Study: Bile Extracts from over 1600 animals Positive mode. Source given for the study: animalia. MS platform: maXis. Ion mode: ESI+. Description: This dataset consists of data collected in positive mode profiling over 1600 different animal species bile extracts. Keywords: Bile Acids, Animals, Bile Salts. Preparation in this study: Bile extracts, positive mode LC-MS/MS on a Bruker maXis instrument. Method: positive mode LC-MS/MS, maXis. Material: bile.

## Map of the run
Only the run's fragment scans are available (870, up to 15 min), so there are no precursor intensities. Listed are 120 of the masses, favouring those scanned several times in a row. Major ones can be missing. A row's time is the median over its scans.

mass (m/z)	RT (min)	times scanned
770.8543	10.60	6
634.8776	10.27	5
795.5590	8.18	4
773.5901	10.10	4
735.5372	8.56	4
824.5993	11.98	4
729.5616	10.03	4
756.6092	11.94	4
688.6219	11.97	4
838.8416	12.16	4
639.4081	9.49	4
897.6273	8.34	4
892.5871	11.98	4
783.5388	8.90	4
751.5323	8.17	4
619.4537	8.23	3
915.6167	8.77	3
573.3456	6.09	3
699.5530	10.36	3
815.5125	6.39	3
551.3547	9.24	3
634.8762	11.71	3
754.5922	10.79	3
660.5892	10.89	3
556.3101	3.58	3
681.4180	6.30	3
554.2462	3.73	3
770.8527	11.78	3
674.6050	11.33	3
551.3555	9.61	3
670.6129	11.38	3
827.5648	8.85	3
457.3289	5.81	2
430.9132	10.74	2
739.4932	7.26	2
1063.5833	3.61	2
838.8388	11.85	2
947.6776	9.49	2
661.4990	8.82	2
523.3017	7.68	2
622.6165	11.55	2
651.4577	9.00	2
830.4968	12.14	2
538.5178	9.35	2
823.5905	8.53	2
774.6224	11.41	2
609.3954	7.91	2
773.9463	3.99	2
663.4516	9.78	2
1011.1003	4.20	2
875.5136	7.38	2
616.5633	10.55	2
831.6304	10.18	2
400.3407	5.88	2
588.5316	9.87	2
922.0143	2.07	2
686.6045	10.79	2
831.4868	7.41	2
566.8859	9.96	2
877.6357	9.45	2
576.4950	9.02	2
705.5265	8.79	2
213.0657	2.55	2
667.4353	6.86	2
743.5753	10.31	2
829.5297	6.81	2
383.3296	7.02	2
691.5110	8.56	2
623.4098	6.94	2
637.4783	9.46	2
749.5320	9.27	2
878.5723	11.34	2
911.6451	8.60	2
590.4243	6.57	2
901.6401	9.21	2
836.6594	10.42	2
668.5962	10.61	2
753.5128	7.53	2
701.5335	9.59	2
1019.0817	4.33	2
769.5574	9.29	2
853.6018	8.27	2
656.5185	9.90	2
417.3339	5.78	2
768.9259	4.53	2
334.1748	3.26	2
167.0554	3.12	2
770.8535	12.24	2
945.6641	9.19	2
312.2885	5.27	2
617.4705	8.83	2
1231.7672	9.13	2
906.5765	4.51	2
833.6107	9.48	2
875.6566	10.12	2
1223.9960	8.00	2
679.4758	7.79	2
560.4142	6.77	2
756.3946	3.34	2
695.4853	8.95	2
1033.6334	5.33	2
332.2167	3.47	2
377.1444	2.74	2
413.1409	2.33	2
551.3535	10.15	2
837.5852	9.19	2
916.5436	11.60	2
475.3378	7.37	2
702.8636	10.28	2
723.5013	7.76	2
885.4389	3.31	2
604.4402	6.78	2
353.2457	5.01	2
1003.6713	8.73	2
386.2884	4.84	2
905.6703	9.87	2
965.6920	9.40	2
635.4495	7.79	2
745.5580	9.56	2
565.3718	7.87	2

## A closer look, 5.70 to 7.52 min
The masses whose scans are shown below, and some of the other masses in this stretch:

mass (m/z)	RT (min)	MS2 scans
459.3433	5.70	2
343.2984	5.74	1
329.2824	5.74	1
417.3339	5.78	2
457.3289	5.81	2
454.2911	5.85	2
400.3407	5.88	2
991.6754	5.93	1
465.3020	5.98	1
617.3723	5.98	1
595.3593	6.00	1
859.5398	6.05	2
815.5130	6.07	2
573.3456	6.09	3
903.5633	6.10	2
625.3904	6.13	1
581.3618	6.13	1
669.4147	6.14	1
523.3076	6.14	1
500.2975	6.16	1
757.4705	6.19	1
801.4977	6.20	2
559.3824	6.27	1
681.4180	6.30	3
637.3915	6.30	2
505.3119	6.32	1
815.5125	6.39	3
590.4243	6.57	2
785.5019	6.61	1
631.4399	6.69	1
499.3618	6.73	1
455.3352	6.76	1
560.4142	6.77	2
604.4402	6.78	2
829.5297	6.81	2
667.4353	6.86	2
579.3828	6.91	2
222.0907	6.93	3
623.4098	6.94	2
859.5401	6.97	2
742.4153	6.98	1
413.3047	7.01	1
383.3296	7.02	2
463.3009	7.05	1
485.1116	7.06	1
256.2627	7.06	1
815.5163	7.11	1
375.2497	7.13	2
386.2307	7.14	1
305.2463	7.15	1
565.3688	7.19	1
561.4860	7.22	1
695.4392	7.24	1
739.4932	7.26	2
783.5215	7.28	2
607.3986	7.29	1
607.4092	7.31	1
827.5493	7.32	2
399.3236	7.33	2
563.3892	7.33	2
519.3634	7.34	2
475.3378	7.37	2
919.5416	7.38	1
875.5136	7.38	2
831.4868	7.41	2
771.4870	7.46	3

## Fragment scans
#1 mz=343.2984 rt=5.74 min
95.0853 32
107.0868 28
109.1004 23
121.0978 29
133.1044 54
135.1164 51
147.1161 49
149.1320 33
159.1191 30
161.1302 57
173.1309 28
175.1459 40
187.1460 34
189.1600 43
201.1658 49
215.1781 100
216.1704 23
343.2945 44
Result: Best ion formula, uncertain: C24H39O+. (p = 0.54).
Fragment ions: 95.0853 C7H11+; 109.1004 C8H13+; 135.1164 C10H15+; 147.1161 C11H15+; 149.1320 C11H17+; 161.1302 C12H17+; 173.1309 C13H17+; 175.1459 C13H19+; 187.1460 C14H19+; 215.1781 C16H23+; 343.2945 C24H39O+ (precursor)

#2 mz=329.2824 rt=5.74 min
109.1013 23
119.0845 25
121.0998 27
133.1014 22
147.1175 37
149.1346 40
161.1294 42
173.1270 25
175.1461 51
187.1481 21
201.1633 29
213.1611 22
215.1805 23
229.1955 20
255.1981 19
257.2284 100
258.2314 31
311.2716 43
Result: Precursor loses H2O to 311.2716. Low-mass fragments fit 133.1014 C10H13+, 109.1013 C8H13+.

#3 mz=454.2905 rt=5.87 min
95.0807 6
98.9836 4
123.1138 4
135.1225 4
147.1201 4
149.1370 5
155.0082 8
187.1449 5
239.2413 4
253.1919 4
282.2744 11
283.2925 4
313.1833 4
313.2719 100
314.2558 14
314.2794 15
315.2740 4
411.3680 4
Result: Level 3: LPE 16:0 | C21H44NO7P | [M+H]+.
Fragment ions: 98.9836 H4O4P+; 155.0082 C3H8O5P+; 313.2719 C19H37O3+

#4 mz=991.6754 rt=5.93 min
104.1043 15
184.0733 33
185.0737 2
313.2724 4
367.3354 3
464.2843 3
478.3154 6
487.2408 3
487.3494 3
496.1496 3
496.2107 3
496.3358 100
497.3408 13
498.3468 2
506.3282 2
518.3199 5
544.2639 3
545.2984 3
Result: Ion formula C48H101N2O14P2+; adduct and structure open. (p = 0.98) Class: Glycerophospholipids.

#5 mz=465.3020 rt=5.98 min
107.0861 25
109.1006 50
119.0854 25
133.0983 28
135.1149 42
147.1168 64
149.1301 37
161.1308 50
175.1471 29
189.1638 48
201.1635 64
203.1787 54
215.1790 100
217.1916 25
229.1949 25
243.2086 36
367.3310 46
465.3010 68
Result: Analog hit: 5beta-Cholestane-3alpha,7alpha,26-triol | CC(CO)CCCC(C)C1CCC2C3C(O)CC4CC(O)CCC4(C)C3CCC12C | [M+H-2H2O]+ | delta +79.9568 | +O3S. Ion formula C27H45O4S+. Probably sulfate added; the site is not known. The scaffold is a hypothesis.
Fragment ions: 107.0861 C8H11+; 109.1006 C8H13+; 119.0854 C9H11+; 135.1149 C10H15+; 147.1168 C11H15+; 161.1308 C12H17+; 175.1471 C13H19+; 189.1638 C14H21+; 201.1635 C15H21+; 203.1787 C15H23+; 215.1790 C16H23+; 229.1949 C17H25+; 243.2086 C18H27+; 465.3010 C27H45O4S+ (precursor)

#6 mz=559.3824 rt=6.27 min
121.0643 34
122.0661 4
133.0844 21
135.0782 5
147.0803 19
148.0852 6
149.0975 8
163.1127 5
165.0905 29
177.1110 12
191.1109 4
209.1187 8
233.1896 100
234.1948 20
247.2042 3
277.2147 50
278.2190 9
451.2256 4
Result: Ion C30H55O9+, likely [M+H]+ of C30H54O9; structure open. (p = 0.91).
Fragment ions: 121.0643 C8H9O+; 133.0844 C6H13O3+; 135.0782 C9H11O+; 147.0803 C10H11O+; 165.0905 C10H13O2+; 177.1110 C8H17O4+; 233.1896 C16H25O+; 277.2147 C18H29O2+
Possible structures for C30H54O9 [M+H]+ (probability): 38% Anapoe-X-114, CC(C)(C)CC(C)(C)c1ccc(OCCOCCOCCOCCOCCOCCOCCOCCO)cc1; 15% CCCCCCCCc1ccc(OCCOCCOCCOCCOCCOCCOCCOCCO)cc1; 47% other

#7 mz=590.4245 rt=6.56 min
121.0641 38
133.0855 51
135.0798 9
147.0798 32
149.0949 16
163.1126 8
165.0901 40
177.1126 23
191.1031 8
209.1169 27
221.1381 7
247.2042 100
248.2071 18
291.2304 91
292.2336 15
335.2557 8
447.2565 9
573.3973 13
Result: [M+NH4]+ of C31H56O9; a weak lead is CCCCCCCCCc1ccc(OCCOCCOCCOCCOCCOCCOCCOCCO)cc1 or something close to it. (p = 0.52). Class: Benzene and substituted derivatives.
Fragment ions: 121.0641 C8H9O+; 135.0798 C9H11O+; 147.0798 C10H11O+; 149.0949 C10H13O+; 165.0901 C10H13O2+; 209.1169 C12H17O3+; 247.2042 C17H27O+; 291.2304 C19H31O2+; 447.2565 C22H39O9+; 573.3973 C31H57O9+
Possible structures for C31H56O9 [M+NH4]+ (probability): 19% CCCCCCC(C)(C)c1ccc(OCCOCCOCCOCCOCCOCCOCCOCCO)cc1; 19% CCCCCCCCCc1ccc(OCCOCCOCCOCCOCCOCCOCCOCCO)cc1; 62% other

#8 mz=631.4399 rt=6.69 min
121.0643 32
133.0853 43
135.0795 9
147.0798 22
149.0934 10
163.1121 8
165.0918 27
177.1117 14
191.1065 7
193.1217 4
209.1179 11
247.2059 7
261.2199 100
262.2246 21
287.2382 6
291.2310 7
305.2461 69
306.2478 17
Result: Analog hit: Nonoxynol-9 | CCCCCCCCCc1ccc(OCCOCCOCCOCCOCCOCCOCCOCCOCCO)cc1 | [M+H]+ | delta +14.0157 | +CH2. Formula C34H62O10, [M+H]+. The scaffold is a hypothesis.
Fragment ions: 121.0643 C8H9O+; 135.0795 C9H11O+; 147.0798 C10H11O+; 165.0918 C10H13O2+; 209.1179 C12H17O3+; 247.2059 C17H27O+; 261.2199 C18H29O+; 291.2310 C19H31O2+; 305.2461 C20H33O2+

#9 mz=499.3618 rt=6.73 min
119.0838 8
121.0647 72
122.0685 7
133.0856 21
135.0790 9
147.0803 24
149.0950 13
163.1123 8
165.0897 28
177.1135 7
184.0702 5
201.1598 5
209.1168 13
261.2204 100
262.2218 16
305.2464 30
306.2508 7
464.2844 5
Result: [M+H]+ of C28H50O7; a weak lead is CCCCCCCCCCc1ccc(OCCOCCOCCOCCOCCOCCO)cc1 or something close to it. (p = 0.63).
Fragment ions: 119.0838 C9H11+; 121.0647 C8H9O+; 135.0790 C9H11O+; 147.0803 C10H11O+; 149.0950 C10H13O+; 163.1123 C11H15O+; 165.0897 C10H13O2+; 209.1168 C12H17O3+; 261.2204 C18H29O+; 305.2464 C20H33O2+

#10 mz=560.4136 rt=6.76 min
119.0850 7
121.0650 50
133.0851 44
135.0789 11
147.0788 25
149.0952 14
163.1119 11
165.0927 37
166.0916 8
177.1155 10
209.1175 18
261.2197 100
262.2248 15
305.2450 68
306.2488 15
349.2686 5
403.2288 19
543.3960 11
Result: Ion C30H58NO8+, likely [M+NH4]+ of C30H54O8; structure open. (p = 0.94).
Fragment ions: 119.0850 C9H11+; 121.0650 C8H9O+; 135.0789 C9H11O+; 147.0788 C10H11O+; 149.0952 C10H13O+; 163.1119 C11H15O+; 209.1175 C12H17O3+; 261.2197 C18H29O+; 305.2450 C20H33O2+; 403.2288 C20H35O8+
Possible structures for C30H54O8 [M+NH4]+ (probability): 12% CCCCCCCCCCc1ccc(OCCOCCOCCOCCOCCOCCOCCO)cc1 (in silico); 88% other

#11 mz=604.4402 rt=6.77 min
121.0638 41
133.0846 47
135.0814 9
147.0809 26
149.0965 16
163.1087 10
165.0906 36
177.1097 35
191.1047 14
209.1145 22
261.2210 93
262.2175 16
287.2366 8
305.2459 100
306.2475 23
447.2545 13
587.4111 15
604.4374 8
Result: Ion C32H62NO9+, likely [M+NH4]+ of C32H58O9; structure open. (p = 0.90).
Fragment ions: 121.0638 C8H9O+; 147.0809 C10H11O+; 149.0965 C10H13O+; 165.0906 C10H13O2+; 191.1047 C12H15O2+; 209.1145 C12H17O3+; 261.2210 C18H29O+; 262.2175 C17H28NO+; 287.2366 C20H31O+; 305.2459 C20H33O2+; 447.2545 C22H39O9+; 587.4111 C32H59O9+; 604.4374 C32H62NO9+ (precursor)
Possible structures for C32H58O9 [M+NH4]+ (probability): 7% CCCCCCCCCCc1ccc(OCCOCCOCCOCCOCCOCCOCCOCCO)cc1 (in silico); 4% CCCCCCCC(C)(C)c1ccc(OCCOCCOCCOCCOCCOCCOCCOCCO)cc1 (in silico); 89% other

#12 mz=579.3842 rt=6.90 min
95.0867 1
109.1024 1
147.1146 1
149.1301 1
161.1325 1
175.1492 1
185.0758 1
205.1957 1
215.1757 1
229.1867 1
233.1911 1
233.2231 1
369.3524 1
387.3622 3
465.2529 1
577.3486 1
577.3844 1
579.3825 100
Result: Low-mass fragments fit 161.1325 C12H17+.

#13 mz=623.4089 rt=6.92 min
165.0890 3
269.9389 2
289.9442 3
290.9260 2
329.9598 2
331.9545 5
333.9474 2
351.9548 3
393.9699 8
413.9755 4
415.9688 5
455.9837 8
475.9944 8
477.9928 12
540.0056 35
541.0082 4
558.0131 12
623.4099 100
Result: Best ion formula, uncertain: C35H59O9+. A better scan would help confirm this.

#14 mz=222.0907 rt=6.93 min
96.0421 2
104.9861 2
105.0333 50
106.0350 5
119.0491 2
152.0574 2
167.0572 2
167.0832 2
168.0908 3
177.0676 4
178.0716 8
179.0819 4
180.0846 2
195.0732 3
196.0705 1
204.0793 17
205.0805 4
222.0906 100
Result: Precursor loses H2O to 204.0793. Ranked ion formulas (unconfirmed): C15H12NO+, score 0.95. If right, neutral C15H11NO, [M+H]+. Assuming C15H12NO+: peaks explained: 204.0793 C15H10N+, 177.0676 C14H9+, 167.0832 C13H11+, 119.0491 C8H7O+, 105.0333 C7H5O+.

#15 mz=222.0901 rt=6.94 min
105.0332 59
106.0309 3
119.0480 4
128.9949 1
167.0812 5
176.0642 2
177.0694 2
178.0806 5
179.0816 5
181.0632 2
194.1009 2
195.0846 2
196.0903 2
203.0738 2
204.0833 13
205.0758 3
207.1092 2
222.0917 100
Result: Ranked ion formulas (unconfirmed): C15H12NO+, score 0.92. If right, neutral C15H11NO, [M+H]+. Assuming C15H12NO+: fragment formulas: 119.0480 C8H7O+, 105.0332 C7H5O+.

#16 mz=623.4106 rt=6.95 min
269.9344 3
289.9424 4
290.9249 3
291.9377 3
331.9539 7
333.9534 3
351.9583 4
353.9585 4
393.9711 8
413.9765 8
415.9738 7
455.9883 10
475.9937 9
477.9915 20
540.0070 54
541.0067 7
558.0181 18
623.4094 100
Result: Ion formula C35H59O9+; adduct and structure open. A better scan would help confirm this.

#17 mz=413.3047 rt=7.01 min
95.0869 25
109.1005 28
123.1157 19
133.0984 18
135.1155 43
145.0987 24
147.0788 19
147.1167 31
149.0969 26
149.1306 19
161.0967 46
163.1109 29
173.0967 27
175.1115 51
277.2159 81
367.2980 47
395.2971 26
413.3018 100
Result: Ion formula C27H41O3+; adduct and structure open. (p = 1.00). Class: Steroids and steroid derivatives.
Fragment ions: 109.1005 C8H13+; 123.1157 C9H15+; 135.1155 C10H15+; 147.0788 C10H11O+; 147.1167 C11H15+; 149.0969 C10H13O+; 149.1306 C11H17+; 161.0967 C11H13O+; 163.1109 C11H15O+; 173.0967 C12H13O+; 175.1115 C12H15O+; 277.2159 C18H29O2+; 367.2980 C26H39O+; 413.3018 C27H41O3+ (precursor)
Possible structures (probability): 13% CC(CCCC(C)C1CCC2C3C=CC4=CC(=O)CCC4(C)C3CCC12C)C(=O)O as [M+H]+ (in silico); 12% 3beta-hydroxycholest-5-en-7-one-26-oate, CC(CCCC(C)C1CCC2C3C(=O)C=C4CC(O)CCC4(C)C3CCC12C)C(=O)O as [M+H-H2O]+; 75% other

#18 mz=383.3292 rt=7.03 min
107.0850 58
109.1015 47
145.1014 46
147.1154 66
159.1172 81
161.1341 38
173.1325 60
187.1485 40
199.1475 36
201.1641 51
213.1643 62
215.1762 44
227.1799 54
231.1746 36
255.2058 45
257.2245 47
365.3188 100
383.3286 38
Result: Ion C27H43O+, likely [M+H-2H2O]+ of C27H46O3; structure open. (p = 0.89). Class: Steroids and steroid derivatives.
Fragment ions: 107.0850 C8H11+; 109.1015 C8H13+; 145.1014 C11H13+; 147.1154 C11H15+; 159.1172 C12H15+; 173.1325 C13H17+; 187.1485 C14H19+; 199.1475 C15H19+; 201.1641 C15H21+; 213.1643 C16H21+; 227.1799 C17H23+; 231.1746 C16H23O+; 257.2245 C19H29+; 365.3188 C27H41+; 383.3286 C27H43O+ (precursor)

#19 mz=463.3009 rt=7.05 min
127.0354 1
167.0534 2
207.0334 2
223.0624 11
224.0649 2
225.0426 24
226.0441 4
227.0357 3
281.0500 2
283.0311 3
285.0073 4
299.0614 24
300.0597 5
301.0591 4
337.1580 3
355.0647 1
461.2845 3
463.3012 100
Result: Likely siloxane background ion. (p = 0.95)

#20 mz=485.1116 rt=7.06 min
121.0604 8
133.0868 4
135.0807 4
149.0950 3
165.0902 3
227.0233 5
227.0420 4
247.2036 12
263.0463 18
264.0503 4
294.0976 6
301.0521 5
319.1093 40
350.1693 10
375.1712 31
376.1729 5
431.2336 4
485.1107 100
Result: Best ion formula, uncertain: C23H21F3N2NaO3S+. This ion alone may not settle the call. (p = 0.89)

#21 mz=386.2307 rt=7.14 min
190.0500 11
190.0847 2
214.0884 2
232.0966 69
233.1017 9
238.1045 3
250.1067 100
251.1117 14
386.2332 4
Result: Best ion formula, uncertain: C23H32NO4+. (p = 0.63).
Fragment ions: 190.0500 C10H8NO3+; 232.0966 C13H14NO3+; 250.1067 C13H16NO4+; 386.2332 C23H32NO4+ (precursor)

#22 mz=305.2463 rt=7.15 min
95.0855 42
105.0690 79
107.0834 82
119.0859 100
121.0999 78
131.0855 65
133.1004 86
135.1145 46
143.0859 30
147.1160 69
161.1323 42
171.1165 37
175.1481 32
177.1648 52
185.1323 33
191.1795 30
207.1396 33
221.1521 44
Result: Low-mass fragments fit 161.1323 C12H17+, 131.0855 C10H11+, 119.0859 C9H11+, 95.0855 C7H11+.

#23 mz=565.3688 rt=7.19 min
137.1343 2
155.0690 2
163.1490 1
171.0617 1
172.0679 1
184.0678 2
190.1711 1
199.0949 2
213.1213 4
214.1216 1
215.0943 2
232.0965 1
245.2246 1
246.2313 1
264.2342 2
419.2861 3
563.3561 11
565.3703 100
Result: No confident match or formula.

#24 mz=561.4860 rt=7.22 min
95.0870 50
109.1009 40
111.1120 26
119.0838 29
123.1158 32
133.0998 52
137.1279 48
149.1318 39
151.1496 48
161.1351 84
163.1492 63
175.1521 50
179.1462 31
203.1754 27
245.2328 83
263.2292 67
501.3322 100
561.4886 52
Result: Best ion formula, uncertain: C36H65O4+. Much of the strong signal is not assigned to this ion.

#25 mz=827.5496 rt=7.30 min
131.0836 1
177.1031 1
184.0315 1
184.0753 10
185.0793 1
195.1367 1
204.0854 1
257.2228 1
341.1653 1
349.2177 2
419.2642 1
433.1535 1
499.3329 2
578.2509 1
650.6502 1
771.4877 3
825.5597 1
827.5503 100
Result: Tentatively the lipid PC 36:6;O2 (C44H76NO10P, [M+NH4]+). (p = 0.56).
Fragment ions: 131.0836 C10H11+; 184.0753 C12H10NO+; 195.1367 C12H19O2+; 204.0854 C8H14NO5+; 771.4877 C40H72N2O10P+; 827.5503 C44H80N2O10P+ (precursor)

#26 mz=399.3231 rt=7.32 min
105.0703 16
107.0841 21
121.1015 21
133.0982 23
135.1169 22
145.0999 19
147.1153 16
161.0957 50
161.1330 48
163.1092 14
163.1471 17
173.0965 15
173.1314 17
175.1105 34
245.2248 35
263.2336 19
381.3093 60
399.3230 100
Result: Ion formula C27H43O2+; adduct and structure open. (p = 1.00). Class: Steroids and steroid derivatives.
Fragment ions: 105.0703 C8H9+; 107.0841 C8H11+; 121.1015 C9H13+; 135.1169 C10H15+; 145.0999 C11H13+; 147.1153 C11H15+; 161.0957 C11H13O+; 161.1330 C12H17+; 163.1471 C12H19+; 173.0965 C12H13O+; 173.1314 C13H17+; 175.1105 C12H15O+; 245.2248 C18H29+; 263.2336 C18H31O+; 399.3230 C27H43O2+ (precursor)
Possible structures (probability): 29% CC(CCCC(C)(C)O)C1CCC2C3CC=C4CC(=O)C=CC4(C)C3CCC12C as [M+H]+; 11% CC(C)C(O)CCC(C)C1CCC2C3C=CC4=CC(=O)CCC4(C)C3CCC12C as [M+H]+; 6% 9,10-seco-5,7,10(19),22-cholestatetraene-1,3-diol, C=C1C(=CC=C2CCCC3(C)C2CCC3C(C)C=CCC(C)C)CC(O)CC1O as [M+H]+; 3% C=C(C)CCCC(C)C1CCC2C3C(O)CC4=CC(=O)CCC4(C)C3CCC12C as [M+H]+; 3% 7alpha,24-dihydroxycholest-4-en-3-one, CC(C)C(O)CCC(C)C1CCC2C3C(O)CC4=CC(=O)CCC4(C)C3CCC12C as [M+H-H2O]+; 48% other

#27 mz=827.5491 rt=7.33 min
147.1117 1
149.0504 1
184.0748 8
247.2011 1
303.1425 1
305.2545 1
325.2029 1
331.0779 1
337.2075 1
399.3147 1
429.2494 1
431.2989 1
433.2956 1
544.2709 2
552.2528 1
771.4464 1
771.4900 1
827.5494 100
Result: Tentatively the lipid PC 36:6;O2 (C44H76NO10P, [M+NH4]+). (p = 0.56).
Fragment ions: 147.1117 C6H15N2O2+; 184.0748 C12H10NO+; 247.2011 C12H27N2O3+; 771.4900 C40H72N2O10P+; 827.5494 C44H80N2O10P+ (precursor)

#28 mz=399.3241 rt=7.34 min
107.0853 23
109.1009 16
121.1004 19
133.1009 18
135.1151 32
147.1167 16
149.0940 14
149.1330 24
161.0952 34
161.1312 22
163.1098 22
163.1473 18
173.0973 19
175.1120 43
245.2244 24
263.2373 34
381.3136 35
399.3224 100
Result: Ion formula C27H43O2+; adduct and structure open. (p = 0.98). Class: Steroids and steroid derivatives. A better scan would help confirm this.
Fragment ions: 107.0853 C8H11+; 109.1009 C8H13+; 121.1004 C9H13+; 133.1009 C10H13+; 135.1151 C10H15+; 147.1167 C11H15+; 149.0940 C10H13O+; 149.1330 C11H17+; 161.0952 C11H13O+; 161.1312 C12H17+; 163.1098 C11H15O+; 163.1473 C12H19+; 175.1120 C12H15O+; 245.2244 C18H29+; 263.2373 C18H31O+; 381.3136 C27H41O+; 399.3224 C27H43O2+ (precursor)
Possible structures (probability): 26% CC(CCCC(C)(C)O)C1CCC2C3CC=C4CC(=O)C=CC4(C)C3CCC12C as [M+H]+; 10% CC(C)C(O)CCC(C)C1CCC2C3C=CC4=CC(=O)CCC4(C)C3CCC12C as [M+H]+; 5% 9,10-seco-5,7,10(19),22-cholestatetraene-1,3-diol, C=C1C(=CC=C2CCCC3(C)C2CCC3C(C)C=CCC(C)C)CC(O)CC1O as [M+H]+; 3% C=C(C)CCCC(C)C1CCC2C3C(O)CC4=CC(=O)CCC4(C)C3CCC12C as [M+H]+; 3% 7alpha,24-dihydroxycholest-4-en-3-one, CC(C)C(O)CCC(C)C1CCC2C3C(O)CC4=CC(=O)CCC4(C)C3CCC12C as [M+H-H2O]+; 53% other

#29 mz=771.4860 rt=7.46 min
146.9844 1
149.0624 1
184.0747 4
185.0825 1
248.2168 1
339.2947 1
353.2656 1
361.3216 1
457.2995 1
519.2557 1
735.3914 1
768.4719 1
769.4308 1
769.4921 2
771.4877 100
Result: Best ion formula, uncertain: C38H73N2NaO10P+. This ion alone may not settle the call. (p = 0.65).
Fragment ions: 146.9844 C4H4O4P+; 184.0747 C12H10NO+; 339.2947 C18H40N2NaO2+; 771.4877 C38H73N2NaO10P+ (precursor)

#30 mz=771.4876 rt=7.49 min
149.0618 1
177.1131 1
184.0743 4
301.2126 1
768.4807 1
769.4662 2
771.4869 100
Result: Best ion formula, uncertain: C38H73N2NaO10P+. This ion alone may not settle the call. (p = 0.58)

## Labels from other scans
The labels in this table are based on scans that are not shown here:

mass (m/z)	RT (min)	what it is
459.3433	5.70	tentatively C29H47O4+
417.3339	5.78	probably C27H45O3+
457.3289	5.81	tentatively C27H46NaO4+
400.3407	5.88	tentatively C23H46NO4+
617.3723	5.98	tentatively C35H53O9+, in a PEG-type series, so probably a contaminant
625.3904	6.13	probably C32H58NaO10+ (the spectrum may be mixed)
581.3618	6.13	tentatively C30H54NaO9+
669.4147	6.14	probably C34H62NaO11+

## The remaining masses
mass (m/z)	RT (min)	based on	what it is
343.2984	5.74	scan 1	tentatively C24H39O+
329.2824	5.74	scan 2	no label
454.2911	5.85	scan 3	LPE 16:0, C21H44NO7P [M+H]+
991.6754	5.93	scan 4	C48H101N2O14P2+
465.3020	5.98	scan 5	C27H45O4S+
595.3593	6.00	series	likely a PEG-type polymer or detergent, one of a series 44.026 Da apart in neutral mass
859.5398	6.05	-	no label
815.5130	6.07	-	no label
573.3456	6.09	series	likely a PEG-type polymer or detergent, one of a series 44.026 Da apart in neutral mass
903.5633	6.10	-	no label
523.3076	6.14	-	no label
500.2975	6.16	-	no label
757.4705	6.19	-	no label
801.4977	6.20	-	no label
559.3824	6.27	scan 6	probably C30H54O9 [M+H]+
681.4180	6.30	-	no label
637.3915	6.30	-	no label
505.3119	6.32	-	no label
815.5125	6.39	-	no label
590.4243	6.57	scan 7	tentatively CCCCCCCCCc1ccc(OCCOCCOCCOCCOCCOCCOCCOCCO)cc1 or an isomer, C31H56O9 [M+NH4]+, usually a lab contaminant
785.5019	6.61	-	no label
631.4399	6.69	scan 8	probably C34H62O10 [M+H]+
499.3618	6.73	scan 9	tentatively CCCCCCCCCCc1ccc(OCCOCCOCCOCCOCCOCCO)cc1 or an isomer, C28H50O7 [M+H]+, usually a lab contaminant
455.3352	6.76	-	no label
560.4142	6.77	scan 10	probably C30H54O8 [M+NH4]+
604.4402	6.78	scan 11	probably C32H58O9 [M+NH4]+
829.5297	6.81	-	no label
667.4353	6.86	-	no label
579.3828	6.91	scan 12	no label
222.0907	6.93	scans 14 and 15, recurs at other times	no label (perhaps background, or a peak's tail)
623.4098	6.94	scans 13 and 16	tentatively C35H59O9+
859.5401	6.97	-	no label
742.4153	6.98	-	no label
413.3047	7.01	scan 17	C27H41O3+
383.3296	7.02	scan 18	probably C27H46O3 [M+H-2H2O]+
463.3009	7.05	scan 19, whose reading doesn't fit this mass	no label
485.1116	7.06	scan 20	tentatively C23H21F3N2NaO3S+
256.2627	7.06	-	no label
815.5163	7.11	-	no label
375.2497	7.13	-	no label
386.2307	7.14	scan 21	tentatively C23H32NO4+
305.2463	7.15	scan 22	no label
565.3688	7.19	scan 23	no label
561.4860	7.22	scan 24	tentatively C36H65O4+ (the spectrum may be mixed)
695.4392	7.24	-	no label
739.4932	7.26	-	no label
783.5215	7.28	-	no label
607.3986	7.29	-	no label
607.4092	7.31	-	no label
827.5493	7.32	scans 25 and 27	tentatively PC 36:6;O2, C44H76NO10P [M+NH4]+
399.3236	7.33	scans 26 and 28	C27H43O2+
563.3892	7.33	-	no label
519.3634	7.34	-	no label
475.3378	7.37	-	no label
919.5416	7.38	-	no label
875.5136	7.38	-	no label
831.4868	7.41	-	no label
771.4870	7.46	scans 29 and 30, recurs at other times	tentatively C38H73N2NaO10P+ (perhaps background, or a peak's tail)